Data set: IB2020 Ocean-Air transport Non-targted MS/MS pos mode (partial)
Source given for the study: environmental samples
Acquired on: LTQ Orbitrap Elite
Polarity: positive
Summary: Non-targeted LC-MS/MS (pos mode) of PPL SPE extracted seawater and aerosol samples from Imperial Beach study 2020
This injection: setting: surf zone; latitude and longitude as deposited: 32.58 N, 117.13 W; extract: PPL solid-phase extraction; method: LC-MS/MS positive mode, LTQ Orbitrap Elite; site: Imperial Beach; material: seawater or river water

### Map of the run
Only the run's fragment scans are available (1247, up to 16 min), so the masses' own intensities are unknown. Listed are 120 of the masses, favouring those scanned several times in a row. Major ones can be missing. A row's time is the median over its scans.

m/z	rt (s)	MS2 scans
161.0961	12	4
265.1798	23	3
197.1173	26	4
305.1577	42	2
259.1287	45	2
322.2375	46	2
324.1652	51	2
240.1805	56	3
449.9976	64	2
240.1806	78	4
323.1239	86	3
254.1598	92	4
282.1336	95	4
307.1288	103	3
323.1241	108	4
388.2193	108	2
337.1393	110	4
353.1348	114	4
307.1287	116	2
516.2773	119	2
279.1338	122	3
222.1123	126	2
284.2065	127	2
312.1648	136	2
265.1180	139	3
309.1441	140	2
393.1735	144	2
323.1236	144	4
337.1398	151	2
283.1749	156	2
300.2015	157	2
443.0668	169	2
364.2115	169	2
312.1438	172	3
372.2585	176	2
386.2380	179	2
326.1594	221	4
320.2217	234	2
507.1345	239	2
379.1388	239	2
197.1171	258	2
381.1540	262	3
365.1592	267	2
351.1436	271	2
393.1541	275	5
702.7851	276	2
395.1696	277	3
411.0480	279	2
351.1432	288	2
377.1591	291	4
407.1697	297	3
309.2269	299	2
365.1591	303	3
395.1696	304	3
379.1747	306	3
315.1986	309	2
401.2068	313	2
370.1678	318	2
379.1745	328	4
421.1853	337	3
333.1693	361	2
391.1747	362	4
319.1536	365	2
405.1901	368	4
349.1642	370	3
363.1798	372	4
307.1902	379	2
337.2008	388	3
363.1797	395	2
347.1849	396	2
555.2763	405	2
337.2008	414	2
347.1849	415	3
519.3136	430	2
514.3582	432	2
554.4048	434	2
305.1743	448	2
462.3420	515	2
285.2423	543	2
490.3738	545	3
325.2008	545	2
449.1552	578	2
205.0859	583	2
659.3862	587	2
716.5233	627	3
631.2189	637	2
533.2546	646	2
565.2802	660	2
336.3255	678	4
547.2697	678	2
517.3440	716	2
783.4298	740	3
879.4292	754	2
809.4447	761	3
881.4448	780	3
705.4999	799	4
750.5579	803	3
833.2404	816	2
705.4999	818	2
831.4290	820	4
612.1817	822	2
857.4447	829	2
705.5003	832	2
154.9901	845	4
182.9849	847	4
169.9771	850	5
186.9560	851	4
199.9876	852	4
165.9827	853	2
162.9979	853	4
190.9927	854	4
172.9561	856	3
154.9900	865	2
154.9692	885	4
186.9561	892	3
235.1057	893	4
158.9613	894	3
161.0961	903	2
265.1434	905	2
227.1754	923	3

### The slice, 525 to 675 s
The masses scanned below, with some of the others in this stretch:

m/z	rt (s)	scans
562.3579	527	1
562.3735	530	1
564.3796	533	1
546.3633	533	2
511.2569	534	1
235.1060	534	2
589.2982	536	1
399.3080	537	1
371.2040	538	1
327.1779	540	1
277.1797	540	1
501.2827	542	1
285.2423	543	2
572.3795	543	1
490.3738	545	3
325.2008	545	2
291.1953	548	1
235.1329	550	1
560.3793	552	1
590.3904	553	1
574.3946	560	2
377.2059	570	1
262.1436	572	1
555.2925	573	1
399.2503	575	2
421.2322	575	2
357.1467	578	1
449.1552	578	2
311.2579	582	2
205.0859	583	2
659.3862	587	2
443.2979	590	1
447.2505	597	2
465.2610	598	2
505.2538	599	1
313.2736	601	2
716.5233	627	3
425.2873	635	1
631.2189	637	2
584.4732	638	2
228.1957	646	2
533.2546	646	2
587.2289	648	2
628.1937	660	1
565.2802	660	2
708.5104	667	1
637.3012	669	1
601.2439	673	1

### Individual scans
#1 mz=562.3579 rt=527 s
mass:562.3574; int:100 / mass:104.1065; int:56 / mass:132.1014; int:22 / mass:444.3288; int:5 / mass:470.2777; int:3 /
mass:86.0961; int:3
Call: By mass alone: 132.1014 C6H14NO2+, 104.1065 C5H14NO+. Possible markers: 104.1065 (choline). Candidate ion formulas, none certain: C28H52NO10+, score 0.64. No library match.

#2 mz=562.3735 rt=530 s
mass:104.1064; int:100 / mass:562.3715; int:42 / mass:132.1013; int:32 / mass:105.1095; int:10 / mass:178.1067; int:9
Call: [M+H]+ of C32H51NO7; probably LDGCC 22:6, CCC=CCC=CCC=CCC=CCC=CCC=CCCC(=O)OCC(O)COC(OCC[N+](C)(C)C)C(=O)[O-] or a near isomer.
Peaks:
- 562.3715 precursor
- 178.1067 C7H16NO4+
- 132.1013 C6H14NO2+
- 104.1064 C5H14NO+

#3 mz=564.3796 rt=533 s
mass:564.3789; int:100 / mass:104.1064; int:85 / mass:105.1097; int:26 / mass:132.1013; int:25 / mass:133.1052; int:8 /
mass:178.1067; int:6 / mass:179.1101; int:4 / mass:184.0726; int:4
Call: By mass alone: 132.1013 C6H14NO2+, 104.1064 C5H14NO+. Possible markers: 104.1064 (choline). No formula scored well. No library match.

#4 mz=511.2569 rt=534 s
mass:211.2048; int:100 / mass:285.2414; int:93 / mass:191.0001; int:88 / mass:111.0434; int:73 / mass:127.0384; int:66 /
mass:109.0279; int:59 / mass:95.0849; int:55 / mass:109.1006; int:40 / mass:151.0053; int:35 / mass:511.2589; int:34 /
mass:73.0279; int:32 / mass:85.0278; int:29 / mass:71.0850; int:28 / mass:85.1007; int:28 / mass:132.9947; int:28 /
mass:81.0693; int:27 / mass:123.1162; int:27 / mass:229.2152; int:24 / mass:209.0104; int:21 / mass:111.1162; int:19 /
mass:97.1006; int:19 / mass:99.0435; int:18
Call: Tentatively the lipid SQMG 14:0 (C23H44O11S, [M+H-H2O]+).
Peaks:
- 511.2589 precursor
- 285.2414 C17H33O3+
- 229.2152 C14H29O2+
- 211.2048 C14H27O+
- 209.0104 C6H9O6S+
- 191.0001 C6H7O5S+
- 151.0053 C4H7O4S+
- 132.9947 C4H5O3S+
- 127.0384 C6H7O3+
- 123.1162 C9H15+
- 111.1162 C8H15+
- 111.0434 C6H7O2+
- 109.1006 C8H13+
- 109.0279 C6H5O2+
- 99.0435 C5H7O2+
- 97.1006 C7H13+
- 95.0849 C7H11+
- 85.1007 C6H13+
- 85.0278 C4H5O2+
- 81.0693 C6H9+
- 73.0279 C3H5O2+
- 71.0850 C5H11+

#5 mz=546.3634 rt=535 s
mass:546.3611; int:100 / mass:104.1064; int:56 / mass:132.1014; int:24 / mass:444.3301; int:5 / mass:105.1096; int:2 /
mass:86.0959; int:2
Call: By mass alone: 132.1014 C6H14NO2+, 104.1064 C5H14NO+. Possible markers: 104.1064 (choline). Candidate ion formulas, none certain: C28H52NO9+, score 0.85. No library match.

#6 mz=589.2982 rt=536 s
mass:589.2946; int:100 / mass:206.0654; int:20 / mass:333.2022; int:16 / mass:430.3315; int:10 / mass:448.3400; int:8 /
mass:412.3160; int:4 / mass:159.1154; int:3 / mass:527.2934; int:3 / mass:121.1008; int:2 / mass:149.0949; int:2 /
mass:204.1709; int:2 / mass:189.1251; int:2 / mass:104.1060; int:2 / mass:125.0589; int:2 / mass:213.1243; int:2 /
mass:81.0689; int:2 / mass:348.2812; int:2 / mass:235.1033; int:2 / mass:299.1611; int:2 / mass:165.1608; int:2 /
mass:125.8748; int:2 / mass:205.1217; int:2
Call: Ion formula probably C30H46NaO10+. A better scan would help confirm this.

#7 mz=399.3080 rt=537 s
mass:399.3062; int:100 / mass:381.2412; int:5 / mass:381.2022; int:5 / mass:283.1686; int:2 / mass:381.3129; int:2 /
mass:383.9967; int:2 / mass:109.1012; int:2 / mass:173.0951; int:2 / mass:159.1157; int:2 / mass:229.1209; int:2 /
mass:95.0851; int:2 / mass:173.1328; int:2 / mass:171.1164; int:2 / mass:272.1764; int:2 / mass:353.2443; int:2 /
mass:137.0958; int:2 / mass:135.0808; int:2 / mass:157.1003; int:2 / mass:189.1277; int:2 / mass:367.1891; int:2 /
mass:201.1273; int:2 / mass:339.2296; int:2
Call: By mass alone: 171.1164 C13H15+, 159.1157 C12H15+, 157.1003 C12H13+, 137.0958 C9H13O+, 109.1012 C8H13+, 95.0851 C7H11+. No formula scored well. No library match.

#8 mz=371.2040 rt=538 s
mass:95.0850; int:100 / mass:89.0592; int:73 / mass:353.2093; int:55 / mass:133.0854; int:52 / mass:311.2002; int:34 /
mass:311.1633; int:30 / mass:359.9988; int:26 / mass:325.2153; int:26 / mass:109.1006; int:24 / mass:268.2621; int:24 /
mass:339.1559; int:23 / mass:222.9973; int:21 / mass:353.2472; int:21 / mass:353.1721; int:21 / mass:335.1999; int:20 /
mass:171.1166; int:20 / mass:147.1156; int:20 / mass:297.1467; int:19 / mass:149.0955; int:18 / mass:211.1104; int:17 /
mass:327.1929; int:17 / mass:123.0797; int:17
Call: By mass alone: 171.1166 C13H15+, 149.0955 C10H13O+, 133.0854 C6H13O3+, 123.0797 C8H11O+, 109.1006 C8H13+, 95.0850 C7H11+, 89.0592 C4H9O2+. Possible markers: 133.0854 (polyethylene glycol unit), 89.0592 (polyethylene glycol unit). No formula scored well. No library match.

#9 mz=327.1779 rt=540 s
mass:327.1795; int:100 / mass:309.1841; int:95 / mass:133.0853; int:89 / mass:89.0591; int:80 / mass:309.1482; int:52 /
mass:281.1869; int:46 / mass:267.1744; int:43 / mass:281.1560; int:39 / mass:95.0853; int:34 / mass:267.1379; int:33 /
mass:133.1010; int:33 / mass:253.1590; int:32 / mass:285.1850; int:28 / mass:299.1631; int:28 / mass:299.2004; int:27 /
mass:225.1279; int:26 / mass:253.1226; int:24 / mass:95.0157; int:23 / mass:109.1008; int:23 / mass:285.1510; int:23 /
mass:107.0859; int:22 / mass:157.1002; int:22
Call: By mass alone: 157.1002 C12H13+, 133.1010 C10H13+, 133.0853 C6H13O3+, 109.1008 C8H13+, 95.0853 C7H11+, 89.0591 C4H9O2+. Possible markers: 133.0853 (polyethylene glycol unit), 89.0591 (polyethylene glycol unit). No formula scored well. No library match.

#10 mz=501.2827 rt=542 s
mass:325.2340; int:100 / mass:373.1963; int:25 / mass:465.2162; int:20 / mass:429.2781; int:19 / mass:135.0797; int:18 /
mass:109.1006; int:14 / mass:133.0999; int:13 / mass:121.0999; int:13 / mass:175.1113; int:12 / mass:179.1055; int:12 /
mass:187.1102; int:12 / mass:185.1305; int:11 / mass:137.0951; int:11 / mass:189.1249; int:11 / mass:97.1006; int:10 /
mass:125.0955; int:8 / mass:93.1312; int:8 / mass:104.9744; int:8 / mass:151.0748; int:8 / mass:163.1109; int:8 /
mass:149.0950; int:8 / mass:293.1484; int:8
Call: By mass alone: 163.1109 C11H15O+, 151.0748 C9H11O2+, 149.0950 C10H13O+, 137.0951 C9H13O+, 135.0797 C9H11O+, 125.0955 C8H13O+, 109.1006 C8H13+, 97.1006 C7H13+. No formula scored well. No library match.

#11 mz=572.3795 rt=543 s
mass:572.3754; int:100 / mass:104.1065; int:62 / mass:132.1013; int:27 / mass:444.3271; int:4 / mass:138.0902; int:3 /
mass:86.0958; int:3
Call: By mass alone: 132.1013 C6H14NO2+, 104.1065 C5H14NO+. Possible markers: 104.1065 (choline). No formula scored well. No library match.

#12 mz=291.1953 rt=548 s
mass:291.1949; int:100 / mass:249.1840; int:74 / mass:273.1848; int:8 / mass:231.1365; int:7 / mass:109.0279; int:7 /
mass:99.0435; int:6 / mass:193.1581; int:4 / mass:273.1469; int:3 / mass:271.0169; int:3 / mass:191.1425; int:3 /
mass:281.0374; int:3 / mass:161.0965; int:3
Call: The ion is C18H27O3+. A better scan would help confirm this.
Peaks:
- 291.1949 precursor
- 249.1840 C16H25O2+ (C2H2O lost)
- 231.1365 C15H19O2+ (C3H8O lost)
- 193.1581 C13H21O+ (C5H6O2 lost)
- 191.1425 C13H19O+ (C5H8O2 lost)
- 109.0279 C6H5O2+ (C12H22O lost)
- 99.0435 C5H7O2+ (C13H20O lost)

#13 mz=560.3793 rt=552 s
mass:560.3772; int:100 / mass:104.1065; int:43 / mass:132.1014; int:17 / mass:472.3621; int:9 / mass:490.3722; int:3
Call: Candidate ion formulas, none certain: C29H54NO9+, score 0.79. Assuming C29H54NO9+: fragments: 490.3722 C26H52NO7+, 472.3621 C26H50NO6+, 132.1014 C6H14NO2+, 104.1065 C5H14NO+. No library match.

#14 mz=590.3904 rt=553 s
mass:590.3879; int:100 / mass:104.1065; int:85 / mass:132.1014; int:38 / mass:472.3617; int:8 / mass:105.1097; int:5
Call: By mass alone: 132.1014 C6H14NO2+, 104.1065 C5H14NO+. Possible markers: 104.1065 (choline). Candidate ion formulas, none certain: C30H56NO10+, score 0.42. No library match.

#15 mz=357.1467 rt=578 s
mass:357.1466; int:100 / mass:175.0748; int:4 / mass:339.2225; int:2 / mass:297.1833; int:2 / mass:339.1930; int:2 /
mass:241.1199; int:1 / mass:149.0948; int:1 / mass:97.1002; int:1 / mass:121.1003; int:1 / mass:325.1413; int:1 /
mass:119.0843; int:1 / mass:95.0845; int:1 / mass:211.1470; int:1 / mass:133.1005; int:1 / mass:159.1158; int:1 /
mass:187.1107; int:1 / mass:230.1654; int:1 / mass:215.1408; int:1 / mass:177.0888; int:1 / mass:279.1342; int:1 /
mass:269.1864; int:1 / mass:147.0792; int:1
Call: By mass alone: 159.1158 C12H15+, 133.1005 C10H13+, 121.1003 C9H13+, 97.1002 C7H13+. No formula scored well. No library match.

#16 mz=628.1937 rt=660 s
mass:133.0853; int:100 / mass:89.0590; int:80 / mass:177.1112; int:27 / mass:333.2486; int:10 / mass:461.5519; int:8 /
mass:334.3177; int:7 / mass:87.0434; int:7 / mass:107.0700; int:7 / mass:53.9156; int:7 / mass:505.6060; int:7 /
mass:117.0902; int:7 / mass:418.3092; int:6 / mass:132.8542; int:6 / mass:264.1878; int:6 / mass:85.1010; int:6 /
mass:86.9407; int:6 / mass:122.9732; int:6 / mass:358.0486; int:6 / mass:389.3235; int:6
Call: By mass alone: 133.0853 C6H13O3+, 117.0902 C6H13O2+, 107.0700 C4H11O3+, 89.0590 C4H9O2+, 87.0434 C4H7O2+, 85.1010 C6H13+. Possible markers: 133.0853 (polyethylene glycol unit), 89.0590 (polyethylene glycol unit). No formula scored well. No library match.

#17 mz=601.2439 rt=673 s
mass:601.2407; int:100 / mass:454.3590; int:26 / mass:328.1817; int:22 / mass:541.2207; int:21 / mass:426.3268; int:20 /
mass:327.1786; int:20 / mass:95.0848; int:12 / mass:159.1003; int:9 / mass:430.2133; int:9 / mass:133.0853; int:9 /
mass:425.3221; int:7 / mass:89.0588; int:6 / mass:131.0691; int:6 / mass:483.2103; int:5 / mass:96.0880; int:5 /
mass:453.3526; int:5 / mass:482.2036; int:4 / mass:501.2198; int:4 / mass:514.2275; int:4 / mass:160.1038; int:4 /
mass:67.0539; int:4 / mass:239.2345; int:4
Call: Precursor loses C2H4O2 to 541.2207. By mass alone: 133.0853 C6H13O3+, 95.0848 C7H11+, 67.0539 C5H7+. Possible markers: 133.0853 (polyethylene glycol unit). No formula scored well. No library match.

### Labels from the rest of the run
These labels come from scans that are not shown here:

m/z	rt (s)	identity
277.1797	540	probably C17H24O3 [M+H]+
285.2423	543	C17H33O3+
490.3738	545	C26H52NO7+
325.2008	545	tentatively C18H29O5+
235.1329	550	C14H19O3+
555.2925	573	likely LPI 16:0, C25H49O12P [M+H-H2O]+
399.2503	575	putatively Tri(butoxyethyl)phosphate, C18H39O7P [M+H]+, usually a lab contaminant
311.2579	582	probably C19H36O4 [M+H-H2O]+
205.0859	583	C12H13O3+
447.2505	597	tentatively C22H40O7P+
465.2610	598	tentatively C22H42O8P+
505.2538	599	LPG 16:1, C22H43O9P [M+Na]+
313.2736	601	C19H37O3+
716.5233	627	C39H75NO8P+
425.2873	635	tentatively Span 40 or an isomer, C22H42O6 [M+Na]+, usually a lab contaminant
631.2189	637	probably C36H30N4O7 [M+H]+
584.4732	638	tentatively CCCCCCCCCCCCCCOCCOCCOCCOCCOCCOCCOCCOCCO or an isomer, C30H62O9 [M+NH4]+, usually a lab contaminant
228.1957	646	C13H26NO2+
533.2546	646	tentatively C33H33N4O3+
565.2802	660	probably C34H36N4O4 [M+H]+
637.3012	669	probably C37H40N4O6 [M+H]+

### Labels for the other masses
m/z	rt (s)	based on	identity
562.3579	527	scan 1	unknown
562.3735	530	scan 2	likely LDGCC 22:6 or an isomer, C32H51NO7 [M+H]+
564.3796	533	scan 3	unknown
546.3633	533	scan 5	unknown
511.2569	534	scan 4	tentatively SQMG 14:0, C23H44O11S [M+H-H2O]+
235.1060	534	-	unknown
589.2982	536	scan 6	tentatively C30H46NaO10+
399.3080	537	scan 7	unknown
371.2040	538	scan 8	unknown
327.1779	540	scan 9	unknown
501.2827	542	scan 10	unknown
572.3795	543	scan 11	unknown
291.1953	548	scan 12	probably C18H27O3+
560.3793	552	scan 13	unknown
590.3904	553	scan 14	unknown
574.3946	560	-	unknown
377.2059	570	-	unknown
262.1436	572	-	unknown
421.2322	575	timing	probably [M+Na]+ of the molecule that gives 399.2503 (putatively Tri(butoxyethyl)phosphate), usually a lab contaminant
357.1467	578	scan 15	unknown
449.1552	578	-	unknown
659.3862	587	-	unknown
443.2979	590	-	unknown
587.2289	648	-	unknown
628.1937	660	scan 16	unknown
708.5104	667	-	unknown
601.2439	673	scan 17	unknown

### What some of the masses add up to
- At 575 s, 2 masses probably come from one molecule, putatively Tri(butoxyethyl)phosphate (C18H39O7P), usually a lab contaminant: 399.2503 [M+H]+ and 421.2322 [M+Na]+.